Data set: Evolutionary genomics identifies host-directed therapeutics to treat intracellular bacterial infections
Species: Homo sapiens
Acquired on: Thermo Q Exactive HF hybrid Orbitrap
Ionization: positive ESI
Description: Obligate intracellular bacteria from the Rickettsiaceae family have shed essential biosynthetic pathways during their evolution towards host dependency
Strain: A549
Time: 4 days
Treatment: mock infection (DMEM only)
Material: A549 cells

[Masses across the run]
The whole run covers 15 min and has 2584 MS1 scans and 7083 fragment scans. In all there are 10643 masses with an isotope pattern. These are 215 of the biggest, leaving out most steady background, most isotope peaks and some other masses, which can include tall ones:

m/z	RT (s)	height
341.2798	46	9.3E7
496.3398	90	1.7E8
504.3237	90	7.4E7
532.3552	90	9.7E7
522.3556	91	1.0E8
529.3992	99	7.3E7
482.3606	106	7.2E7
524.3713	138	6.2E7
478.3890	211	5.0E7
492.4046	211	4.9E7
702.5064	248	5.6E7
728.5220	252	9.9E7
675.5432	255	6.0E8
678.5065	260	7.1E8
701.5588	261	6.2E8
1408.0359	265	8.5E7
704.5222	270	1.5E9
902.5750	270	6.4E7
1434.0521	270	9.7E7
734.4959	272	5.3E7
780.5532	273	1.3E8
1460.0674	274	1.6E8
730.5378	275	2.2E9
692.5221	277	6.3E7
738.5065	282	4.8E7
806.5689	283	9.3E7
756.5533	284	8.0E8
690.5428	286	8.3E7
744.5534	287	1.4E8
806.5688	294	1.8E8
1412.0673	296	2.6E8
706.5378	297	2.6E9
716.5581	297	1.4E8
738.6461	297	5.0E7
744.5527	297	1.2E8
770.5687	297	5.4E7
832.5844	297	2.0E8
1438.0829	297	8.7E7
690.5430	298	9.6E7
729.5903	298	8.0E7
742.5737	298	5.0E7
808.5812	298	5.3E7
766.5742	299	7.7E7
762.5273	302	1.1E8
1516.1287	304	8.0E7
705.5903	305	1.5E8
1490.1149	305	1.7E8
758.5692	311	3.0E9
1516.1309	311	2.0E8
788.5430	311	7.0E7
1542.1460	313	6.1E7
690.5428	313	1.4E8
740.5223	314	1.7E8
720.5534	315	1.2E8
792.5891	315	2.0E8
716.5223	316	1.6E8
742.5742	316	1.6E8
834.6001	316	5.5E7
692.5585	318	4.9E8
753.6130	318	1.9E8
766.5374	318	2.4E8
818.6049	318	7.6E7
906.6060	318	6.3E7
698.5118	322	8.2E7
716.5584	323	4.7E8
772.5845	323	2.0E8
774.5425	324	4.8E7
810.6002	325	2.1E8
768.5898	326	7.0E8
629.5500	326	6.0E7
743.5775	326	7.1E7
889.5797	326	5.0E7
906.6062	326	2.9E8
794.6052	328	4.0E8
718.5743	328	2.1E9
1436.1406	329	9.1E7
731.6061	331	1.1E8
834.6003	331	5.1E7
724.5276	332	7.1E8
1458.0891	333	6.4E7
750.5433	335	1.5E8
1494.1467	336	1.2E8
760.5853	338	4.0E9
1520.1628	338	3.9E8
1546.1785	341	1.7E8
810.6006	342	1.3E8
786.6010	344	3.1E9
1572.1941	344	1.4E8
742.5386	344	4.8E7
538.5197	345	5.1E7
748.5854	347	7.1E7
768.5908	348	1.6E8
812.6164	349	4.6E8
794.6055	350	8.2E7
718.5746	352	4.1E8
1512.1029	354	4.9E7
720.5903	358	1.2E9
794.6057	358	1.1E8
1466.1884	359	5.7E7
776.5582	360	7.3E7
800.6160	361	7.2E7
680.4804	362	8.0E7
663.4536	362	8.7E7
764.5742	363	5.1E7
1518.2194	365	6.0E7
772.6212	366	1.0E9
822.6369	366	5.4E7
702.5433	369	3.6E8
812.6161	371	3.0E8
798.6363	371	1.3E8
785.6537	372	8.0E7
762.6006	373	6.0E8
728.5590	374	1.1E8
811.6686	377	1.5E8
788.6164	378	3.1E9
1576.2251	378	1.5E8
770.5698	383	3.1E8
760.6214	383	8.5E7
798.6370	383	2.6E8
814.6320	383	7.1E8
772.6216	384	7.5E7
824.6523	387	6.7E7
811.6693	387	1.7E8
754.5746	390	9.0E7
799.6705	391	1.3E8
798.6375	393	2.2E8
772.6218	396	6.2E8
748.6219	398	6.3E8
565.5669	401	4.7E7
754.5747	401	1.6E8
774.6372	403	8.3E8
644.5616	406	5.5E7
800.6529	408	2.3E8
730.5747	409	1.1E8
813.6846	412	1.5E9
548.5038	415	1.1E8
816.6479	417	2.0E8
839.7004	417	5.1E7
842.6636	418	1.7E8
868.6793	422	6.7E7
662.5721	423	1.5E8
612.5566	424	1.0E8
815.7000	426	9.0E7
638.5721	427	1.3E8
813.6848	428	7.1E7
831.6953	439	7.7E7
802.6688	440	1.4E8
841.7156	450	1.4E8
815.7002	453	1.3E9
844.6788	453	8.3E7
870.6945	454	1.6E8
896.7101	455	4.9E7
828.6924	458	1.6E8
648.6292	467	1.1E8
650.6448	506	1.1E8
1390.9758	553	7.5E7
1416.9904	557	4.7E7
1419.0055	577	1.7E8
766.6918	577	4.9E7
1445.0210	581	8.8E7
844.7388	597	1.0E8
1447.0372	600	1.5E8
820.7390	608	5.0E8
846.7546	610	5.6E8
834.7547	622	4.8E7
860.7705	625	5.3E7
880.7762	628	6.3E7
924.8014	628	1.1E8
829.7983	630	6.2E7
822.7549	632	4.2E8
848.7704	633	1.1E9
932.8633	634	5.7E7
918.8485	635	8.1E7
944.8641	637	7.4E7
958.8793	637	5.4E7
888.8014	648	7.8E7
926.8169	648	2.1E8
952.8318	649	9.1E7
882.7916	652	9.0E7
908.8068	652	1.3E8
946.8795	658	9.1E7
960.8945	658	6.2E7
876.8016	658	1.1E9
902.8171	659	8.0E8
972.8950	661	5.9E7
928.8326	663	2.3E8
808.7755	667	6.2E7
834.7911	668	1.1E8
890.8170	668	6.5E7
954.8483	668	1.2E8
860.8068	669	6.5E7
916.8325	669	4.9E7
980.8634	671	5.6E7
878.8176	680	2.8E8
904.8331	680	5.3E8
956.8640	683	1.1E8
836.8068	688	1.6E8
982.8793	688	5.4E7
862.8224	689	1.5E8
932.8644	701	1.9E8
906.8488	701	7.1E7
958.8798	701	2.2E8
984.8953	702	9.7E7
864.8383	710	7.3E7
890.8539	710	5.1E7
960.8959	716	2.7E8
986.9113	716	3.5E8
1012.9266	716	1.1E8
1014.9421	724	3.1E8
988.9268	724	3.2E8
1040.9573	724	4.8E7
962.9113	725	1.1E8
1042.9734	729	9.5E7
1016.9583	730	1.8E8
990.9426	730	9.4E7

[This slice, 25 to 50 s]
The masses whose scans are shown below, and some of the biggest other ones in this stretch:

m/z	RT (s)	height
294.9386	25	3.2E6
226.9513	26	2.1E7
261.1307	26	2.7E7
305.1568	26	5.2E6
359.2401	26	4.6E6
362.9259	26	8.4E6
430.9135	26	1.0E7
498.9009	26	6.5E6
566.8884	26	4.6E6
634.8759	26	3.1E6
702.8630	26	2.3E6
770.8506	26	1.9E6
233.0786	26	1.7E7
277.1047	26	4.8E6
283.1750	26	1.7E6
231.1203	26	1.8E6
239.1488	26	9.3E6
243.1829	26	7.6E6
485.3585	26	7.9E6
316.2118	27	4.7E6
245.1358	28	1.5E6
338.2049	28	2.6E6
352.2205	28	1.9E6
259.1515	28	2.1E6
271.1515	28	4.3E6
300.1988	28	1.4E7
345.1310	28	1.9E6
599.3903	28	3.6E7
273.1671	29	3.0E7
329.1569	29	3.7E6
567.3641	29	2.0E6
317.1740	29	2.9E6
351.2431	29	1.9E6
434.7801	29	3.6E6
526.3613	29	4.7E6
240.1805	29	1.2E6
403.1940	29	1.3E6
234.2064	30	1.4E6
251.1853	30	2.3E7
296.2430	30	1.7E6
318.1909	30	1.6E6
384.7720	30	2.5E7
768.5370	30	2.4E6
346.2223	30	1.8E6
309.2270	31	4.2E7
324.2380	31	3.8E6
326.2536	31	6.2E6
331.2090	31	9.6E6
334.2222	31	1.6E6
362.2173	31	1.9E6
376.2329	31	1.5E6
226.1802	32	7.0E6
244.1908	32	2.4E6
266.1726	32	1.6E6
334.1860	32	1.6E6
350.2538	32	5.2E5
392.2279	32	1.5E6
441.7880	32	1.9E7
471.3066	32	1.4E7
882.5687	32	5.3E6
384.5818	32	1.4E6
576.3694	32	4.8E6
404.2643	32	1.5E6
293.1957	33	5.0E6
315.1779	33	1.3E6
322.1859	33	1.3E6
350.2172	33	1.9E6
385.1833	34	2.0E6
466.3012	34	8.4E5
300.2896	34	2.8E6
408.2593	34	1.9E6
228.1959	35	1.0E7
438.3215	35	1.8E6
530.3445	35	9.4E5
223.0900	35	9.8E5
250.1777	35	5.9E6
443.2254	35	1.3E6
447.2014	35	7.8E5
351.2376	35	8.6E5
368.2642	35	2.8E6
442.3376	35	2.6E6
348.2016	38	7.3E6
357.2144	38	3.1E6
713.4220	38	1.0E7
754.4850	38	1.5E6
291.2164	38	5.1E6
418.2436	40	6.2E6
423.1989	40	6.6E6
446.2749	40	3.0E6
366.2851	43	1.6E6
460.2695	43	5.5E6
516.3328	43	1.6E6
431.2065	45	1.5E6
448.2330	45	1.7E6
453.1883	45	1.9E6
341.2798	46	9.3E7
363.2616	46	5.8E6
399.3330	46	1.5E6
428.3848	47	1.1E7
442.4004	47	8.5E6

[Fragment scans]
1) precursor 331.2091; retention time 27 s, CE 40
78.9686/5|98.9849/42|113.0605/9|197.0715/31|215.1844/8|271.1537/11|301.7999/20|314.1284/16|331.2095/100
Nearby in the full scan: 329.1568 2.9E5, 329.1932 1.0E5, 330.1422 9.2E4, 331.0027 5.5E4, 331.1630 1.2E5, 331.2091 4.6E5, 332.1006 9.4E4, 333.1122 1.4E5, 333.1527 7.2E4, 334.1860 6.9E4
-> The ion is C15H32NaO6+. This ion alone may not settle the call.

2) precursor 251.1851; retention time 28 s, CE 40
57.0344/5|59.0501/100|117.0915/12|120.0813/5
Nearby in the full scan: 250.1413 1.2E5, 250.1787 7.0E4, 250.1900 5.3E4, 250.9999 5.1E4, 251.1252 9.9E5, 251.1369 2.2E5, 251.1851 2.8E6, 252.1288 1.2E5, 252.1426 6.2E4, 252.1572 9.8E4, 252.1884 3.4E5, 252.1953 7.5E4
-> [M+H]+ of C12H26O5; best candidate, uncertain: Tetrapropylene glycol, CC(O)COC(C)COC(C)COC(C)CO. Class: Organooxygen compounds.
Candidates for C12H26O5 [M+H]+, with the chance of each: Tetrapropylene glycol, CC(O)COC(C)COC(C)COC(C)CO: 0.53; CC(O)COCC(C)OC(C)COCC(C)O: 0.07; 1-[2-[2-(2-hydroxypropoxy)propoxy]propoxy]propan-2-ol, CC(O)COCC(C)OCC(C)OCC(C)O: 0.06; 3-[3-[3-(3-hydroxypropoxy)propoxy]propoxy]propan-1-ol, OCCCOCCCOCCCOCCCO: 0.04; something else: 0.30
Assigned peaks: 117.0915: C6H13O2+; 59.0501: C3H7O+; 57.0344: C3H5O+

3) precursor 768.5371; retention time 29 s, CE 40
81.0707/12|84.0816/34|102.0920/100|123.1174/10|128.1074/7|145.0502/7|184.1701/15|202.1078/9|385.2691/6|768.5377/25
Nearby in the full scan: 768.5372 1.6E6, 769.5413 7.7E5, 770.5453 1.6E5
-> Small ions: 145.0502 C6H9O4+, 128.1074 C7H14NO+, 123.1174 C9H15+, 102.0920 C5H12NO+, 84.0816 C5H10N+, 81.0707 C6H9+. Possible markers: 84.0816 (lysine or pipecolate immonium).

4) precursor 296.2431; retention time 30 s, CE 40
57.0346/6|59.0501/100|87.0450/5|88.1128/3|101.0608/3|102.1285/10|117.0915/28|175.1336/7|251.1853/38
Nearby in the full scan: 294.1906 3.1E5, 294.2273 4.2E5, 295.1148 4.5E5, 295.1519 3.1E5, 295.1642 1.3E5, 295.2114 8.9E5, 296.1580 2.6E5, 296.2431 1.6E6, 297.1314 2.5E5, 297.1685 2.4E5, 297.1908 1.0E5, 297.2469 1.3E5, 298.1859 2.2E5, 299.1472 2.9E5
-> Ion C14H34NO5+, likely [M+NH4]+ of C14H30O5; structure open.
Candidates for C14H30O5 [M+NH4]+, with the chance of each: CCOCC(C)OCC(C)OCC(C)OCC(C)O: 0.27; 2-[2-[2-(2-ethoxypropoxy)propoxy]propoxy]propan-1-ol, CCOC(C)COC(C)COC(C)COC(C)CO: 0.08; CCOCCCOCCCOCCCOCCCO (in silico): 0.03; something else: 0.62
Assigned peaks: 117.0915: C6H13O2+; 87.0450: C4H7O2+; 59.0501: C3H7O+; 57.0346: C3H5O+

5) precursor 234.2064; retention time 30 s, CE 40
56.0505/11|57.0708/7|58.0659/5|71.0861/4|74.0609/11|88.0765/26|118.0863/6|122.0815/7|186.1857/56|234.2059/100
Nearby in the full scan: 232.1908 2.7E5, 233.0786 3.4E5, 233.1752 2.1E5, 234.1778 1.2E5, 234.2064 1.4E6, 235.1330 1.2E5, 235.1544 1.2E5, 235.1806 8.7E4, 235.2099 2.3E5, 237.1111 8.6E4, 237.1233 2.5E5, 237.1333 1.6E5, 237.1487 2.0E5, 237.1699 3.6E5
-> Small ions: 122.0815 C4H12NO3+, 88.0765 C4H10NO+, 74.0609 C3H8NO+, 71.0861 C5H11+, 58.0659 C3H8N+.

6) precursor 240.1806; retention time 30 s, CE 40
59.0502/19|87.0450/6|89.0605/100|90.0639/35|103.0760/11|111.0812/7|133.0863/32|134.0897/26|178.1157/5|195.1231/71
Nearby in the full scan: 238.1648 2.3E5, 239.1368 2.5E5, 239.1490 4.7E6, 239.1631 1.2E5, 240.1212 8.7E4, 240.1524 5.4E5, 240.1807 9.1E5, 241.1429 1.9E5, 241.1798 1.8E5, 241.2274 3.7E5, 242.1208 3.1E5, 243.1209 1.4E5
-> [M+NH4]+ of C10H22O5, probably 3,6,9,12-Tetraoxatetradecan-1-ol, CCOCCOCCOCCOCCO. Class: Organooxygen compounds.
Candidates for C10H22O5 [M+NH4]+, with the chance of each: 3,6,9,12-Tetraoxatetradecan-1-ol, CCOCCOCCOCCOCCO: 0.73; something else: 0.27
Assigned peaks: 195.1231: C8H19O5+ (loss of C2H7N); 111.0812: C7H11O+; 103.0760: C5H11O2+ from *COCCOCC; 89.0605: C4H9O2+; 87.0450: C4H7O2+; 59.0502: C3H7O+

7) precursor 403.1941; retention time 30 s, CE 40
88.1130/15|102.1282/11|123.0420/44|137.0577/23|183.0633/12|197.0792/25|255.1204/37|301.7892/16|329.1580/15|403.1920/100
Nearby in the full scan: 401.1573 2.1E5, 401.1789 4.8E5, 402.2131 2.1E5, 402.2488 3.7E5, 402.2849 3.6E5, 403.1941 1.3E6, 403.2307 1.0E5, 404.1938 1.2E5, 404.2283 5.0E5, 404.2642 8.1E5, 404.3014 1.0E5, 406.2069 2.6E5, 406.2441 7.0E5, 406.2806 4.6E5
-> Small ions: 102.1282 C6H16N+, 88.1130 C5H14N+.

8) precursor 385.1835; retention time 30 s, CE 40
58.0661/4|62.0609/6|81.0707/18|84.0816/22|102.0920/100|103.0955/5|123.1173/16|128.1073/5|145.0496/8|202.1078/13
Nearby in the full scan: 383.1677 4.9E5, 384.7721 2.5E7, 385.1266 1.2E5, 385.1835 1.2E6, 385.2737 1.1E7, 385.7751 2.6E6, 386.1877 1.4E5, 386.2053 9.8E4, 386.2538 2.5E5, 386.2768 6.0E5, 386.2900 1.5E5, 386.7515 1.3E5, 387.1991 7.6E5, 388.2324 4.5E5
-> Small ions: 123.1173 C9H15+, 102.0920 C5H12NO+, 84.0816 C5H10N+, 81.0707 C6H9+. Possible markers: 84.0816 (lysine or pipecolate immonium). The spectrum may be mixed.

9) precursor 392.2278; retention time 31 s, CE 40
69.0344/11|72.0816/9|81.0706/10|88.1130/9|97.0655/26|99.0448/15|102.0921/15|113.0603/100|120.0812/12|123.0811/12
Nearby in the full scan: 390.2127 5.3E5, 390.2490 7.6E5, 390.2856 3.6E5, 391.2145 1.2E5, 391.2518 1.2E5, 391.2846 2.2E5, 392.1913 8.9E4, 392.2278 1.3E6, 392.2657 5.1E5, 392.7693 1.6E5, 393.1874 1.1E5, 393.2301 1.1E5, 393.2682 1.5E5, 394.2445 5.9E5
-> Tentative composition C18H34NO8+.
Candidates for C18H30O8 [M+NH4]+, with the chance of each: C=C(C)C(=O)OCCOCCOCCOCCOCCOC(=O)C(=C)C: 0.24; something else: 0.76
Assigned peaks: 123.0811: C8H11O+; 113.0603: C6H9O2+; 99.0448: C5H7O2+; 97.0655: C6H9O+; 81.0706: C6H9+; 69.0344: C4H5O+

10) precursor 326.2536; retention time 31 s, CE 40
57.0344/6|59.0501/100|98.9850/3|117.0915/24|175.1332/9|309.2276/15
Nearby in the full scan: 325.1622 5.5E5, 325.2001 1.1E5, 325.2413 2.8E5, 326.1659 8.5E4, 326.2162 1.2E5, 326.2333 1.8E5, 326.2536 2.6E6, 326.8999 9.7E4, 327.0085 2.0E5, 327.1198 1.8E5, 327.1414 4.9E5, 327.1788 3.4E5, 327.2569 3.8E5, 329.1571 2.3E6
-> Comes out with scan 1, and the two masses fit one molecule, C15H32O6, as [M+Na]+ there and [M+NH4]+ here. [M+NH4]+ of C15H32O6, probably PPG (5), CC(O)COC(C)COC(C)COC(C)COC(C)CO.
Candidates for C15H32O6 [M+NH4]+, with the chance of each: PPG (5), CC(O)COC(C)COC(C)COC(C)COC(C)CO: 0.71; OCCCOCCCOCCCOCCCOCCCO: 0.09; CC(O)COCC(C)OC(C)COCC(C)OC(C)CO: 0.03; something else: 0.17
Assigned peaks: 175.1332: C9H19O3+; 117.0915: C6H13O2+; 59.0501: C3H7O+; 57.0344: C3H5O+

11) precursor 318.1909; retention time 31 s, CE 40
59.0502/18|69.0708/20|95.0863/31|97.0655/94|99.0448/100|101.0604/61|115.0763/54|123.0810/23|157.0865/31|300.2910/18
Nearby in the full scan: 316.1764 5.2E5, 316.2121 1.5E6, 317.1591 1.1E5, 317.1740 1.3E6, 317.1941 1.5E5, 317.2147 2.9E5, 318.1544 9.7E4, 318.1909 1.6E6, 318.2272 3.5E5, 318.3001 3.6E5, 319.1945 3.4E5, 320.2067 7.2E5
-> Ion C15H28NO6+, likely [M+NH4]+ of C15H24O6; structure open.
Candidates for C15H24O6 [M+NH4]+, with the chance of each: CC=COC1C(C2COC(C)(C)O2)OC2OC(C)(C)OC21: 0.11; something else: 0.89
Assigned peaks: 157.0865: C8H13O3+; 123.0810: C8H11O+; 115.0763: C6H11O2+; 101.0604: C5H9O2+; 99.0448: C5H7O2+; 97.0655: C6H9O+; 95.0863: C7H11+; 69.0708: C5H9+; 59.0502: C3H7O+

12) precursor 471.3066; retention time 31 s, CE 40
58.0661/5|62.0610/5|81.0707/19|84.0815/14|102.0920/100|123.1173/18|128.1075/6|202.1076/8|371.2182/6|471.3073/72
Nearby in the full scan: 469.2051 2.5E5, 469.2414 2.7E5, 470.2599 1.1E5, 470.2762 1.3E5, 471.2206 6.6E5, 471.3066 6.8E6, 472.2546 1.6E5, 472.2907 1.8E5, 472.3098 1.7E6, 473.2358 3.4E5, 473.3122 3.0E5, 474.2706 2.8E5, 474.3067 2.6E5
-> Ion C24H43N2O7+, likely [M+H]+ of C24H42N2O7; structure open.
Assigned peaks: 471.3073: precursor; 128.1075: C7H14NO+; 123.1173: C9H15+; 102.0920: C5H12NO+; 84.0815: C5H10N+; 81.0707: C6H9+; 62.0610: C2H8NO+; 58.0661: C3H8N+

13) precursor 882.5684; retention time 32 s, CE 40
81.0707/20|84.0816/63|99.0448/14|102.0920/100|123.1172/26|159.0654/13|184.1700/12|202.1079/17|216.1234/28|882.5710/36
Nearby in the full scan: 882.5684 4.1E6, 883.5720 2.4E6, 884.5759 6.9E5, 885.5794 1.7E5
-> Small ions: 123.1172 C9H15+, 102.0920 C5H12NO+, 99.0448 C5H7O2+, 84.0816 C5H10N+, 81.0707 C6H9+. Possible markers: 84.0816 (lysine or pipecolate immonium).

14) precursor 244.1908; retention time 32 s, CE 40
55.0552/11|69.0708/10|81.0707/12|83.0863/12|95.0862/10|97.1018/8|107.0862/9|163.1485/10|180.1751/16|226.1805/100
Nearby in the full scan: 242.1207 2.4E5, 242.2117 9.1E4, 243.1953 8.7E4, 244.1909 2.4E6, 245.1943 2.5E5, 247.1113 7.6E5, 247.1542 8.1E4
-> Ion C13H26NO3+, likely [M+H]+ of C13H25NO3; structure open.

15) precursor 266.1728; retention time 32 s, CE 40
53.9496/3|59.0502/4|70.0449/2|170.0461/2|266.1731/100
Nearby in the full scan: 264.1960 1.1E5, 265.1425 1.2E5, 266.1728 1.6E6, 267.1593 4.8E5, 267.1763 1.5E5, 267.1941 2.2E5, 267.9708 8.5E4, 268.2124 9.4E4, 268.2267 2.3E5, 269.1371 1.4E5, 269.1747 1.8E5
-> Appears at about the same time as scan 14, and the two masses fit one molecule, C13H25NO3, as [M+H]+ there and [M+Na]+ here. That would make the ion C13H25NNaO3+.

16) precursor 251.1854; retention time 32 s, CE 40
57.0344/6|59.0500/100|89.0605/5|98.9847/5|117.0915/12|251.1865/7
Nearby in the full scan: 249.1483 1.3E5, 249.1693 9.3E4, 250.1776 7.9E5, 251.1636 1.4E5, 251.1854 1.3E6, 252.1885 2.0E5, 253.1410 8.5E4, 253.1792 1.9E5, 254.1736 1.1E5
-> [M+H]+ of C12H26O5; best candidate, uncertain: Tetrapropylene glycol, CC(O)COC(C)COC(C)COC(C)CO.
Candidates for C12H26O5 [M+H]+, with the chance of each: Tetrapropylene glycol, CC(O)COC(C)COC(C)COC(C)CO: 0.52; CC(O)COCC(C)OC(C)COCC(C)O: 0.07; 1-[2-[2-(2-hydroxypropoxy)propoxy]propoxy]propan-2-ol, CC(O)COCC(C)OCC(C)OCC(C)O: 0.06; 3-[3-[3-(3-hydroxypropoxy)propoxy]propoxy]propan-1-ol, OCCCOCCCOCCCOCCCO: 0.04; something else: 0.31
Assigned peaks: 251.1865: precursor; 117.0915: C6H13O2+; 89.0605: C4H9O2+; 59.0500: C3H7O+; 57.0344: C3H5O+

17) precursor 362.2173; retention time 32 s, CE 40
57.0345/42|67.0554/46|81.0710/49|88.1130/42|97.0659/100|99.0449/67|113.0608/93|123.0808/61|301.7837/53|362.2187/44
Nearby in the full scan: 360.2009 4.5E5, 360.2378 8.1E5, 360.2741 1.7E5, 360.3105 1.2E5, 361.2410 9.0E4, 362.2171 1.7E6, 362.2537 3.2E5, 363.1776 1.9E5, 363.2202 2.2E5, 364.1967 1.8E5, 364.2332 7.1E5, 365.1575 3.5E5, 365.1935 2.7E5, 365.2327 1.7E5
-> The ion is C17H32NO7+. A better scan would help confirm this.
Assigned peaks: 362.2187: precursor; 123.0808: C8H11O+; 113.0608: C6H9O2+; 99.0449: C5H7O2+; 97.0659: C6H9O+; 81.0710: C6H9+; 67.0554: C5H7+; 57.0345: C3H5O+

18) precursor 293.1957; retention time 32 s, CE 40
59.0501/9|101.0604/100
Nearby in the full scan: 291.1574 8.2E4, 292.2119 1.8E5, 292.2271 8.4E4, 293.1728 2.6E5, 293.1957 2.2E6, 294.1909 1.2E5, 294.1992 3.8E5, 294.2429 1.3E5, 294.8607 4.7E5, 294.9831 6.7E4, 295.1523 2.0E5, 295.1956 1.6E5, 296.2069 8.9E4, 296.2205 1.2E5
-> Ion C14H29O6+, likely [M+H]+ of C14H28O6; structure open.
Assigned peaks: 101.0604: C5H9O2+; 59.0501: C3H7O+

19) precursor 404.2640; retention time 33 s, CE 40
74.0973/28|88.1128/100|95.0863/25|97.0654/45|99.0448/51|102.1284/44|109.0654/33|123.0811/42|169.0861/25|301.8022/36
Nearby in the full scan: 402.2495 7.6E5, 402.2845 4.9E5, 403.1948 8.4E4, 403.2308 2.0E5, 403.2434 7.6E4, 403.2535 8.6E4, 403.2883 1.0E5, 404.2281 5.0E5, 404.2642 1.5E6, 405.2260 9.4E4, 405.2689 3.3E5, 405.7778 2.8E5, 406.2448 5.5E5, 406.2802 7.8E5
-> The ion is C20H38NO7+.
Assigned peaks: 169.0861: C9H13O3+; 123.0811: C8H11O+; 109.0654: C7H9O+; 99.0448: C5H7O2+; 97.0654: C6H9O+; 95.0863: C7H11+

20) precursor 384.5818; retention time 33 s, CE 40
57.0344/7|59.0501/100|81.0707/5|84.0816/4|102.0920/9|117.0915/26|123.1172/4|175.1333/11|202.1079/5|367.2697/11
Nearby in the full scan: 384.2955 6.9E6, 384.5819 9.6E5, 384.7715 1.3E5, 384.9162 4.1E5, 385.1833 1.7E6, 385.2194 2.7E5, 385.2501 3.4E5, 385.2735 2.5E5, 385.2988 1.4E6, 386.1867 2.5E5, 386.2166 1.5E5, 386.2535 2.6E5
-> Small ions: 117.0915 C6H13O2+, 102.0920 C5H12NO+. The spectrum may be mixed.

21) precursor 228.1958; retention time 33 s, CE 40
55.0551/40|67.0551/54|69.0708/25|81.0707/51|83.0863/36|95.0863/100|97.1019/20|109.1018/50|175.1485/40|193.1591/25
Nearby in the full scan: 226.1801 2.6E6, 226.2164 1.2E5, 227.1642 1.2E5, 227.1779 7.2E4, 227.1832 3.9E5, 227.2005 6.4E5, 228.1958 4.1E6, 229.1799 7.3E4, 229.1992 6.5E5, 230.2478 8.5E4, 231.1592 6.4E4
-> The ion is C13H26NO2+.
Assigned peaks: 193.1591: C13H21O+ (loss of H2O + NH3); 175.1485: C13H19+ (loss of 2 H2O + NH3); 109.1018: C8H13+; 97.1019: C7H13+; 95.0863: C7H11+; 83.0863: C6H11+; 81.0707: C6H9+; 69.0708: C5H9+; 67.0551: C5H7+; 55.0551: C4H7+

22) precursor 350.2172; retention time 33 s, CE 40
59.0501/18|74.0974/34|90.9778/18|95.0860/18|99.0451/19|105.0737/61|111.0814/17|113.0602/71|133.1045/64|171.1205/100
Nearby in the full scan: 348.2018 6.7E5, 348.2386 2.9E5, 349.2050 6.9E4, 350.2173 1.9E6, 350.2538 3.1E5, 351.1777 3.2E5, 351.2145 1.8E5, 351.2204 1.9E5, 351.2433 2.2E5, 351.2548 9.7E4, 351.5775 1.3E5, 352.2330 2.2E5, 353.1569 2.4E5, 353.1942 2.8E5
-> Tentative composition C16H32NO7+. A better scan would help confirm this. Much of the strong signal is not assigned to this ion.

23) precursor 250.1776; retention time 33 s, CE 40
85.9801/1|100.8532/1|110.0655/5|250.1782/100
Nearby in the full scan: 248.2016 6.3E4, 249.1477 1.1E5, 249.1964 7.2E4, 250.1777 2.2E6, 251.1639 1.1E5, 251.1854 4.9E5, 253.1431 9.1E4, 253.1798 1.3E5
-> The ion is C13H25NNaO2+. This ion alone may not settle the call.

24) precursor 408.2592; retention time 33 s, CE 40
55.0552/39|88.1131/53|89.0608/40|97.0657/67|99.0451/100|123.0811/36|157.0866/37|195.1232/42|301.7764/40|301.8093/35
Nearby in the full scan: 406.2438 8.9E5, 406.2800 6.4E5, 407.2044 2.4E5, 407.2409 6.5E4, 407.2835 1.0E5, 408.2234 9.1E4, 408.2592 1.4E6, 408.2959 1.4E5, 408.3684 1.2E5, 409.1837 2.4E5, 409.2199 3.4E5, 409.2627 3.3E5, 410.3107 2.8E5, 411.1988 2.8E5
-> The ion is C19H38NO8+. A better scan would help confirm this.
Assigned peaks: 195.1232: C8H19O5+; 157.0866: C8H13O3+; 123.0811: C8H11O+; 99.0451: C5H7O2+; 97.0657: C6H9O+; 89.0608: C4H9O2+; 55.0552: C4H7+

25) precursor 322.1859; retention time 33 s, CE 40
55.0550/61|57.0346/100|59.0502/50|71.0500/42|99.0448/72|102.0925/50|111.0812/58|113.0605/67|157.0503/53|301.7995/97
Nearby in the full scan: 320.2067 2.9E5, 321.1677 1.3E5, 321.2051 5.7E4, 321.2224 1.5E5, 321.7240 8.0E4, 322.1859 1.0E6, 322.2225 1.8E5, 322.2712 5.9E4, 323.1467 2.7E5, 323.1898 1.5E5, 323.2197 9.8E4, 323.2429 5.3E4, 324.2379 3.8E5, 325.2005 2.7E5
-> Tentative composition C14H28NO7+. The call may need more than this one scan.
Assigned peaks: 157.0503: C7H9O4+; 113.0605: C6H9O2+; 111.0812: C7H11O+; 99.0448: C5H7O2+; 71.0500: C4H7O+; 59.0502: C3H7O+; 57.0346: C3H5O+; 55.0550: C4H7+

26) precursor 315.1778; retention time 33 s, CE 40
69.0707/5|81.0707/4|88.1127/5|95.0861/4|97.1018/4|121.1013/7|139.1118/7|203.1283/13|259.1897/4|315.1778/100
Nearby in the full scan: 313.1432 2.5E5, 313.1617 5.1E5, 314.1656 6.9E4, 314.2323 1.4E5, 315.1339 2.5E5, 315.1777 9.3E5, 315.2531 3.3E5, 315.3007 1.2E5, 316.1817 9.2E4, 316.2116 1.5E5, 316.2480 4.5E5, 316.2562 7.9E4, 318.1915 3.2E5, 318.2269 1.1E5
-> Appears at about the same time as scan 18, and the two masses fit one molecule, C14H28O6, as [M+H]+ there and [M+Na]+ here. From this scan alone: Small ions: 97.1018 C7H13+, 95.0861 C7H11+, 88.1127 C5H14N+, 81.0707 C6H9+, 69.0707 C5H9+.

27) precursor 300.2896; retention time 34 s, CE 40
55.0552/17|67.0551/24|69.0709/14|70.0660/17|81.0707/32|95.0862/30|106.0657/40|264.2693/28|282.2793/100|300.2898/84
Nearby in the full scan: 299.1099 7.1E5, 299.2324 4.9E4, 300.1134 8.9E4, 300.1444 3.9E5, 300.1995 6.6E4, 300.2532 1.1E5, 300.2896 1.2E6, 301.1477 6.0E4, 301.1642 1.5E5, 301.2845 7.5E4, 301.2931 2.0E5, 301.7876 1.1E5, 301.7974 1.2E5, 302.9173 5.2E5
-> The ion is C18H38NO2+.
Assigned peaks: 300.2898: precursor; 264.2693: C18H34N+ (loss of 2 H2O); 95.0862: C7H11+; 81.0707: C6H9+; 70.0660: C4H8N+; 69.0709: C5H9+; 67.0551: C5H7+; 55.0552: C4H7+

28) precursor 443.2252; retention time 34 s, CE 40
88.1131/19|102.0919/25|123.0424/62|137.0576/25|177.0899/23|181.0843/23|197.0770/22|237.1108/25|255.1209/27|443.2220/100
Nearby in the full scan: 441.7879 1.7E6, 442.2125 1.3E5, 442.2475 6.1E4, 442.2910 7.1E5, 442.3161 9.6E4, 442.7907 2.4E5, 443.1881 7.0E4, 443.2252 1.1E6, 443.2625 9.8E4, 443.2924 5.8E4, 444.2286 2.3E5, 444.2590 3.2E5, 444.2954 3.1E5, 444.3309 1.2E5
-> Small ions: 102.0919 C5H12NO+, 88.1131 C5H14N+.

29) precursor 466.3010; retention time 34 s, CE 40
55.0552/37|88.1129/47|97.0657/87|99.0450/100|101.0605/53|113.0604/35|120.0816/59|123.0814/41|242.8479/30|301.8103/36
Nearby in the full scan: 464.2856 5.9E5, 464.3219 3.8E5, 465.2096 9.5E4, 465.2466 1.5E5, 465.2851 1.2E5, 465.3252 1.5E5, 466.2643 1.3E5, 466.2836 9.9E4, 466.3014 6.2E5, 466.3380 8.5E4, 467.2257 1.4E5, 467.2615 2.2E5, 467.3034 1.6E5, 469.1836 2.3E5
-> Tentative composition C22H44NO9+. This ion alone may not settle the call.
Assigned peaks: 123.0814: C8H11O+; 120.0816: C8H10N+; 113.0604: C6H9O2+; 101.0605: C5H9O2+; 99.0450: C5H7O2+; 97.0657: C6H9O+; 88.1129: C5H14N+; 55.0552: C4H7+

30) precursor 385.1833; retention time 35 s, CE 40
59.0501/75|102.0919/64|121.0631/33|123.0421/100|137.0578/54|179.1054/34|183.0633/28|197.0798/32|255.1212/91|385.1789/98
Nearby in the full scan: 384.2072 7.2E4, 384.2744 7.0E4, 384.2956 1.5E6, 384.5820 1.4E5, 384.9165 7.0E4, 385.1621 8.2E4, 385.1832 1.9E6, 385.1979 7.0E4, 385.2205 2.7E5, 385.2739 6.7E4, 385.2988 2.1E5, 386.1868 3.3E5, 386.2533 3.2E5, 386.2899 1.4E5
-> Small ions: 102.0919 C5H12NO+.

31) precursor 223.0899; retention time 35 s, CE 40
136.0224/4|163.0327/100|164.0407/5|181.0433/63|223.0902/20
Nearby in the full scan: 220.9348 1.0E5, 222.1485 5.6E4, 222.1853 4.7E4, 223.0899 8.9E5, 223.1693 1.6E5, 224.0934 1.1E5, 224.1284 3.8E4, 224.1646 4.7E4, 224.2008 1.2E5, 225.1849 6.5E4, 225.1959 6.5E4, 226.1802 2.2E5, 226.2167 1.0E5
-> Tentative composition C11H15N2OS+.
Assigned peaks: 223.0902: precursor; 181.0433: C8H9N2OS+ (loss of C3H6); 163.0327: C8H7N2S+ (loss of C3H8O)

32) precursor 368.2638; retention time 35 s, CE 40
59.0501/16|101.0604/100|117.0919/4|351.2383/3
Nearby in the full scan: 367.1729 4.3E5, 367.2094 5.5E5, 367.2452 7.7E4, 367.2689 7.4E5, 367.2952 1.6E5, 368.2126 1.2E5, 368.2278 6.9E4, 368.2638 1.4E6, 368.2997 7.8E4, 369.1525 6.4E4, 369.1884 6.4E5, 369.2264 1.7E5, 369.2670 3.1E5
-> Ion C17H38NO7+, likely [M+NH4]+ of C17H34O7; structure open.
Candidates for C17H34O7 [M+NH4]+, with the chance of each: CC(=O)OCC(C)OCC(C)OCC(C)OCC(C)OCC(C)O (in silico): 0.08; CC(=O)OCCCOCCCOCCCOCCCOCCCO (in silico): 0.05; CC(=O)OC(C)COC(C)COC(C)COC(C)COC(C)CO (in silico): 0.03; something else: 0.84
Assigned peaks: 101.0604: C5H9O2+; 59.0501: C3H7O+

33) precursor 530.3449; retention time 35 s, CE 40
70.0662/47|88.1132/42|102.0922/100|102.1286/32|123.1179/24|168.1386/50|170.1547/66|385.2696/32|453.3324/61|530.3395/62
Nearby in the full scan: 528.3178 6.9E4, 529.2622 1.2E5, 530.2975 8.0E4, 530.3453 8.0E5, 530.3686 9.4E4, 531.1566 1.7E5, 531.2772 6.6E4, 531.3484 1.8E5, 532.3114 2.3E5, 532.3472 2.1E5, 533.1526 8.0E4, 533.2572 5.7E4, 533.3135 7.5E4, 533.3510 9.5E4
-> Small ions: 170.1547 C10H20NO+, 123.1179 C9H15+, 102.1286 C6H16N+, 102.0922 C5H12NO+.

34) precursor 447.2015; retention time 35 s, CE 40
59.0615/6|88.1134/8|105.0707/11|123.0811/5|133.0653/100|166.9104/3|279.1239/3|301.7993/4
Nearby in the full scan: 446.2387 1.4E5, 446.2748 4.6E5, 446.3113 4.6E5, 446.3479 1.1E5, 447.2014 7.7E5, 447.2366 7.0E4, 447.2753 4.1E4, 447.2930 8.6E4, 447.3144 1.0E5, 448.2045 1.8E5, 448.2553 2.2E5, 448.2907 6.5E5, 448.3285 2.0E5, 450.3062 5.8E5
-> Ion C24H31O8+, likely [M+H]+ of C24H30O8; structure open. Class: Benzene and substituted derivatives.
Assigned peaks: 133.0653: C9H9O+; 123.0811: C8H11O+; 105.0707: C8H9+

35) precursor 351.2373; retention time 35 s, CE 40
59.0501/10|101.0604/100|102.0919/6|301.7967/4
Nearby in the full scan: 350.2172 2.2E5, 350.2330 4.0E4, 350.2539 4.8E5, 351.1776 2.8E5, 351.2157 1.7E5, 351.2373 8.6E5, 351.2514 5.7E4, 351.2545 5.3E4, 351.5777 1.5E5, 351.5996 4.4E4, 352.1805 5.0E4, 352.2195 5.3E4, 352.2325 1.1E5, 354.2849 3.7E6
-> Comes out with scan 32, and together they fit one molecule, C17H34O7, as [M+NH4]+ there and [M+H]+ here. The ion is then C17H35O7+.
Assigned peaks: 101.0604: C5H9O2+; 59.0501: C3H7O+

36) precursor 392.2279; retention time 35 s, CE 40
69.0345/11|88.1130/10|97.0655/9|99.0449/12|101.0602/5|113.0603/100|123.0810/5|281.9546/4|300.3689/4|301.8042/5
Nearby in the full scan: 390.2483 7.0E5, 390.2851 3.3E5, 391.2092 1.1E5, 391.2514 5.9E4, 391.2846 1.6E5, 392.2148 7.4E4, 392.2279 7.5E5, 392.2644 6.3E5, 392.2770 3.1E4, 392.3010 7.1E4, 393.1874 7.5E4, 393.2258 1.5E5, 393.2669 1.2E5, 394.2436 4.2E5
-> Tentatively C=C(C)C(=O)OCCOCCOCCOCCOCCOC(=O)C(=C)C or a related isomer (C18H30O8, [M+NH4]+). The spectrum may be mixed.
Candidates for C18H30O8 [M+NH4]+, with the chance of each: C=C(C)C(=O)OCCOCCOCCOCCOCCOC(=O)C(=C)C: 0.36; something else: 0.64
Assigned peaks: 123.0810: C8H11O+; 113.0603: C6H9O2+; 101.0602: C5H9O2+; 99.0449: C5H7O2+; 97.0655: C6H9O+; 69.0345: C4H5O+

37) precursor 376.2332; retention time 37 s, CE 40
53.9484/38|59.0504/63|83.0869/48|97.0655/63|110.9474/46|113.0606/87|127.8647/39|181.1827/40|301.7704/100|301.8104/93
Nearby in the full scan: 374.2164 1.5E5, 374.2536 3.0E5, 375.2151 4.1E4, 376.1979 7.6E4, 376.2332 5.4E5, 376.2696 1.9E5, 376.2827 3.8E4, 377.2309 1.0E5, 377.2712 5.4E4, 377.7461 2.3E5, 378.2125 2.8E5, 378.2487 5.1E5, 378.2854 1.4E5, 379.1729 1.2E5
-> The ion is C18H34NO7+. A better scan would help confirm this.

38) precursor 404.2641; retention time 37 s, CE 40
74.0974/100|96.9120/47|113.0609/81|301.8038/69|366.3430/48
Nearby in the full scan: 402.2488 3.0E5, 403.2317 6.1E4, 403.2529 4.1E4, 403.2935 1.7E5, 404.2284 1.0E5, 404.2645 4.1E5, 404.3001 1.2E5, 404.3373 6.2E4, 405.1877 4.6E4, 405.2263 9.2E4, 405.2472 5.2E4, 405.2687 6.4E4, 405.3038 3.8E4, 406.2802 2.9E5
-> The ion is C20H38NO7+. A better scan would help confirm this.
Assigned peaks: 113.0609: C6H9O2+

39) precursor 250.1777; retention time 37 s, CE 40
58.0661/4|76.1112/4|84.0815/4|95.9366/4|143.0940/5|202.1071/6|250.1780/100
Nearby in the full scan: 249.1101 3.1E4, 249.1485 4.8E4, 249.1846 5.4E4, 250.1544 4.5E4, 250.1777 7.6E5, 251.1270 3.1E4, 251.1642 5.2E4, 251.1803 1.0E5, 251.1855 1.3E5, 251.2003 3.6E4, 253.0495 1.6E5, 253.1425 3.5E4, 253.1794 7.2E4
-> The ion is C13H25NNaO2+. This ion alone may not settle the call.

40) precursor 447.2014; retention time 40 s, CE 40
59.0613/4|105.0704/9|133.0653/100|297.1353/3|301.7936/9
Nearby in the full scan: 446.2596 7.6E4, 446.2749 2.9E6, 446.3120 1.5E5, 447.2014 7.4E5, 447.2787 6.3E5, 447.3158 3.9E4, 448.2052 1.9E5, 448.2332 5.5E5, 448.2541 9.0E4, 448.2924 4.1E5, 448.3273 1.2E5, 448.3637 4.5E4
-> Ion C24H31O8+, likely [M+H]+ of C24H30O8; structure open. Class: Benzene and substituted derivatives.
Assigned peaks: 133.0653: C9H9O+; 105.0704: C8H9+

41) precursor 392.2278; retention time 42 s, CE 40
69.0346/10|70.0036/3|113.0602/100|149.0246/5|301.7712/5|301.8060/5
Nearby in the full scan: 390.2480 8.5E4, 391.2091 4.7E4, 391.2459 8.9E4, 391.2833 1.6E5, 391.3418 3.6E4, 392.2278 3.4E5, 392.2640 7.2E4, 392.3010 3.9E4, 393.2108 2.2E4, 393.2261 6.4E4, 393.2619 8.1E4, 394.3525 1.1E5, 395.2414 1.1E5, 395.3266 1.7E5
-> Tentatively C=C(C)C(=O)OCCOCCOCCOCCOCCOC(=O)C(=C)C or a related isomer (C18H30O8, [M+NH4]+).
Candidates for C18H30O8 [M+NH4]+, with the chance of each: C=C(C)C(=O)OCCOCCOCCOCCOCCOC(=O)C(=C)C: 0.37; something else: 0.63
Assigned peaks: 149.0246: C8H5O3+; 113.0602: C6H9O2+; 69.0346: C4H5O+

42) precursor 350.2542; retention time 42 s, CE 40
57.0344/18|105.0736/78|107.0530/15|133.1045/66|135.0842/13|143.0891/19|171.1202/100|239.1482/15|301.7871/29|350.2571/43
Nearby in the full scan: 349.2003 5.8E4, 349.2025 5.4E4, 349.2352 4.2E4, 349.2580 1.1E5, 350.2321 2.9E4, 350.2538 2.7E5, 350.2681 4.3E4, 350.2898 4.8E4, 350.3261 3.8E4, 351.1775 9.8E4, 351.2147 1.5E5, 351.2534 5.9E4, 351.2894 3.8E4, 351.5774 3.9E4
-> No confident match or formula.

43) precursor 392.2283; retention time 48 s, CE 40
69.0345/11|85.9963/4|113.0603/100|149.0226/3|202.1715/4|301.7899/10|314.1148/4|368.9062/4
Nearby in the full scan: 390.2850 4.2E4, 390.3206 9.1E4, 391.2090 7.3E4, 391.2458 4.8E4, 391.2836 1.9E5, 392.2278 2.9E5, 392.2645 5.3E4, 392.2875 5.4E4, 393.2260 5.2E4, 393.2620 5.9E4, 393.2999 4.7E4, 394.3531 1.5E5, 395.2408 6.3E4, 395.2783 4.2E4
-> Tentatively C=C(C)C(=O)OCCOCCOCCOCCOCCOC(=O)C(=C)C or a related isomer (C18H30O8, [M+NH4]+).
Candidates for C18H30O8 [M+NH4]+, with the chance of each: C=C(C)C(=O)OCCOCCOCCOCCOCCOC(=O)C(=C)C: 0.37; something else: 0.63
Assigned peaks: 113.0603: C6H9O2+; 69.0345: C4H5O+

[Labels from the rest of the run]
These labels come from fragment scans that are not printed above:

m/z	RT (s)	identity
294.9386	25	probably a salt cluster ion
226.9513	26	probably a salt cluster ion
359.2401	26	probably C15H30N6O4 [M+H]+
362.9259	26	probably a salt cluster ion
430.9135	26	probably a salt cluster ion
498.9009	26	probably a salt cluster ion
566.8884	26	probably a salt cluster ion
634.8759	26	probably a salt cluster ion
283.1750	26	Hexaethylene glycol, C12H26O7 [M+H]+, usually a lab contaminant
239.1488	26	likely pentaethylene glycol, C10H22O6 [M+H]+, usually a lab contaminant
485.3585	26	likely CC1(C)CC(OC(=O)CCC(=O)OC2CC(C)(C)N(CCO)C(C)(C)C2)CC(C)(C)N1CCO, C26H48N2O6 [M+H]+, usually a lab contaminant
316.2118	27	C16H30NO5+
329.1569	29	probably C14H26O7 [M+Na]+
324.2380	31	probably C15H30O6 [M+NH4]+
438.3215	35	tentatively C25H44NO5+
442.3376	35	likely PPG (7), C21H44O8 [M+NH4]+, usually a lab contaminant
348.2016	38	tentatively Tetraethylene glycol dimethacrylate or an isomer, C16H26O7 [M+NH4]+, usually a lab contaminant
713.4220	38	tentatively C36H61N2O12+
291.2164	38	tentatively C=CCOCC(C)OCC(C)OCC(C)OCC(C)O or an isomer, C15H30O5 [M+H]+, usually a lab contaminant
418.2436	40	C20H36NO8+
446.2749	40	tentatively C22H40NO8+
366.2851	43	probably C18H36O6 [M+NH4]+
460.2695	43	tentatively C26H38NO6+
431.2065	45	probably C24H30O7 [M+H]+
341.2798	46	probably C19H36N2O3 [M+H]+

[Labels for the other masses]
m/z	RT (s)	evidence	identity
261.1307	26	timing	probably [M+Na]+ of the molecule that gives 239.1488 (likely pentaethylene glycol), usually a lab contaminant
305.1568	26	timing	probably [M+Na]+ of the molecule that gives 283.1750 (Hexaethylene glycol), usually a lab contaminant
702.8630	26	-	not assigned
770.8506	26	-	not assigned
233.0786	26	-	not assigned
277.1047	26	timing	probably [M+K]+ of the molecule that gives 239.1488 (likely pentaethylene glycol), usually a lab contaminant
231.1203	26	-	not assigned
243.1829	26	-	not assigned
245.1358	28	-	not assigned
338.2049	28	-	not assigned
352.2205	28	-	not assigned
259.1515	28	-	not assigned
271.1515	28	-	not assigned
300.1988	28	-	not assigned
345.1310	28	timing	probably [M+K]+ of the molecule that gives 329.1569 (C14H26O7)
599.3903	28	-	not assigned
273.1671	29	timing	probably [M+Na]+ of the molecule that gives 251.1853 (tentatively Tetrapropylene glycol), usually a lab contaminant
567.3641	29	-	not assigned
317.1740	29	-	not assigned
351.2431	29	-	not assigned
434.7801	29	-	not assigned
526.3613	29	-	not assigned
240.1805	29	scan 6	likely 3,6,9,12-Tetraoxatetradecan-1-ol, C10H22O5 [M+NH4]+, usually a lab contaminant
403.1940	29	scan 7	not assigned
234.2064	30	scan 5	not assigned
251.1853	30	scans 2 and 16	tentatively Tetrapropylene glycol, C12H26O5 [M+H]+, usually a lab contaminant
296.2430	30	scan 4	probably C14H30O5 [M+NH4]+
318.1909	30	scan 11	probably C15H24O6 [M+NH4]+
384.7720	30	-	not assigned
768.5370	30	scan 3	not assigned
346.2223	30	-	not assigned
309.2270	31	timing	probably [M+H]+ of the molecule that gives 326.2536 (likely PPG (5)), usually a lab contaminant
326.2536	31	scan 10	likely PPG (5), C15H32O6 [M+NH4]+, usually a lab contaminant
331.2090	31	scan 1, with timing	probably [M+Na]+ of the molecule that gives 326.2536 (likely PPG (5)), usually a lab contaminant
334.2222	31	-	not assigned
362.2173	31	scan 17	probably C17H32NO7+
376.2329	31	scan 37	probably C18H34NO7+
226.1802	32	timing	probably [M+H-H2O]+ of the molecule that gives 244.1908 (C13H25NO3)
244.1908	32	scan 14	probably C13H25NO3 [M+H]+
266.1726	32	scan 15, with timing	probably [M+Na]+ of the molecule that gives 244.1908 (C13H25NO3)
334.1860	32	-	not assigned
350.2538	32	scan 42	not assigned
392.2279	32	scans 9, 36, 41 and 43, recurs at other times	tentatively C=C(C)C(=O)OCCOCCOCCOCCOCCOC(=O)C(=C)C or an isomer, C18H30O8 [M+NH4]+ (the spectrum may be mixed), usually a lab contaminant (perhaps background, or a peak's tail)
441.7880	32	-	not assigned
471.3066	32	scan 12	probably C24H42N2O7 [M+H]+
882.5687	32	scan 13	not assigned
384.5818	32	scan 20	not assigned
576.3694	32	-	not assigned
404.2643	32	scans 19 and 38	C20H38NO7+
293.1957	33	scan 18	probably C14H28O6 [M+H]+
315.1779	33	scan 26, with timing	probably [M+Na]+ of the molecule that gives 293.1957 (C14H28O6)
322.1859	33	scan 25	tentatively C14H28NO7+
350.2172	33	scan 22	tentatively C16H32NO7+ (the spectrum may be mixed)
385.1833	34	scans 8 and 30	not assigned
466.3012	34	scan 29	tentatively C22H44NO9+
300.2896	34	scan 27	C18H38NO2+
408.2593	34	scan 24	probably C19H38NO8+
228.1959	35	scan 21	C13H26NO2+
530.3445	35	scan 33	not assigned
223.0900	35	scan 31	tentatively C11H15N2OS+
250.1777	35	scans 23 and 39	probably C13H25NNaO2+
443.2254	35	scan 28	not assigned
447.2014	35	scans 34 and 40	probably C24H30O8 [M+H]+
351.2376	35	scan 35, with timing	probably [M+H]+ of the molecule that gives 368.2642 (C17H34O7)
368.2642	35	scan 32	probably C17H34O7 [M+NH4]+
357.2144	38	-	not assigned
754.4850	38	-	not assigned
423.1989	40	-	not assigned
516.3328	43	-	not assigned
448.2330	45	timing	probably [M+NH4]+ of the molecule that gives 431.2065 (C24H30O7)
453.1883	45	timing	probably [M+Na]+ of the molecule that gives 431.2065 (C24H30O7)
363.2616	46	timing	probably [M+Na]+ of the molecule that gives 341.2798 (C19H36N2O3)
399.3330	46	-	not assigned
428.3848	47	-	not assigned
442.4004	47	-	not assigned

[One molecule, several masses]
- At 26 s, 2 masses probably come from one molecule, Hexaethylene glycol (C12H26O7), usually a lab contaminant: 283.1750 [M+H]+ and 305.1568 [M+Na]+.
- At 26 s, 3 masses probably come from one molecule, likely pentaethylene glycol (C10H22O6), usually a lab contaminant: 239.1488 [M+H]+, 261.1307 [M+Na]+ and 277.1047 [M+K]+.
- At 29 s, 2 masses probably come from one molecule, C14H26O7: 329.1569 [M+Na]+ and 345.1310 [M+K]+.
- At 30 s, 2 masses probably come from one molecule, tentatively Tetrapropylene glycol (C12H26O5), usually a lab contaminant: 251.1853 [M+H]+ and 273.1671 [M+Na]+.
- At 31 s, 3 masses probably come from one molecule, likely PPG (5) (C15H32O6), usually a lab contaminant: 326.2536 [M+NH4]+, 309.2270 [M+H]+ and 331.2090 [M+Na]+.
- At 32 s, 3 masses probably come from one molecule, C13H25NO3: 244.1908 [M+H]+, 266.1726 [M+Na]+ and 226.1802 [M+H-H2O]+.
- At 33 s, 2 masses probably come from one molecule, C14H28O6: 293.1957 [M+H]+ and 315.1779 [M+Na]+.
- At 35 s, 2 masses probably come from one molecule, C17H34O7: 368.2642 [M+NH4]+ and 351.2376 [M+H]+.
- At 45 s, 3 masses probably come from one molecule, C24H30O7: 431.2065 [M+H]+, 453.1883 [M+Na]+ and 448.2330 [M+NH4]+.
- At 46 s, 2 masses probably come from one molecule, C19H36N2O3: 341.2798 [M+H]+ and 363.2616 [M+Na]+.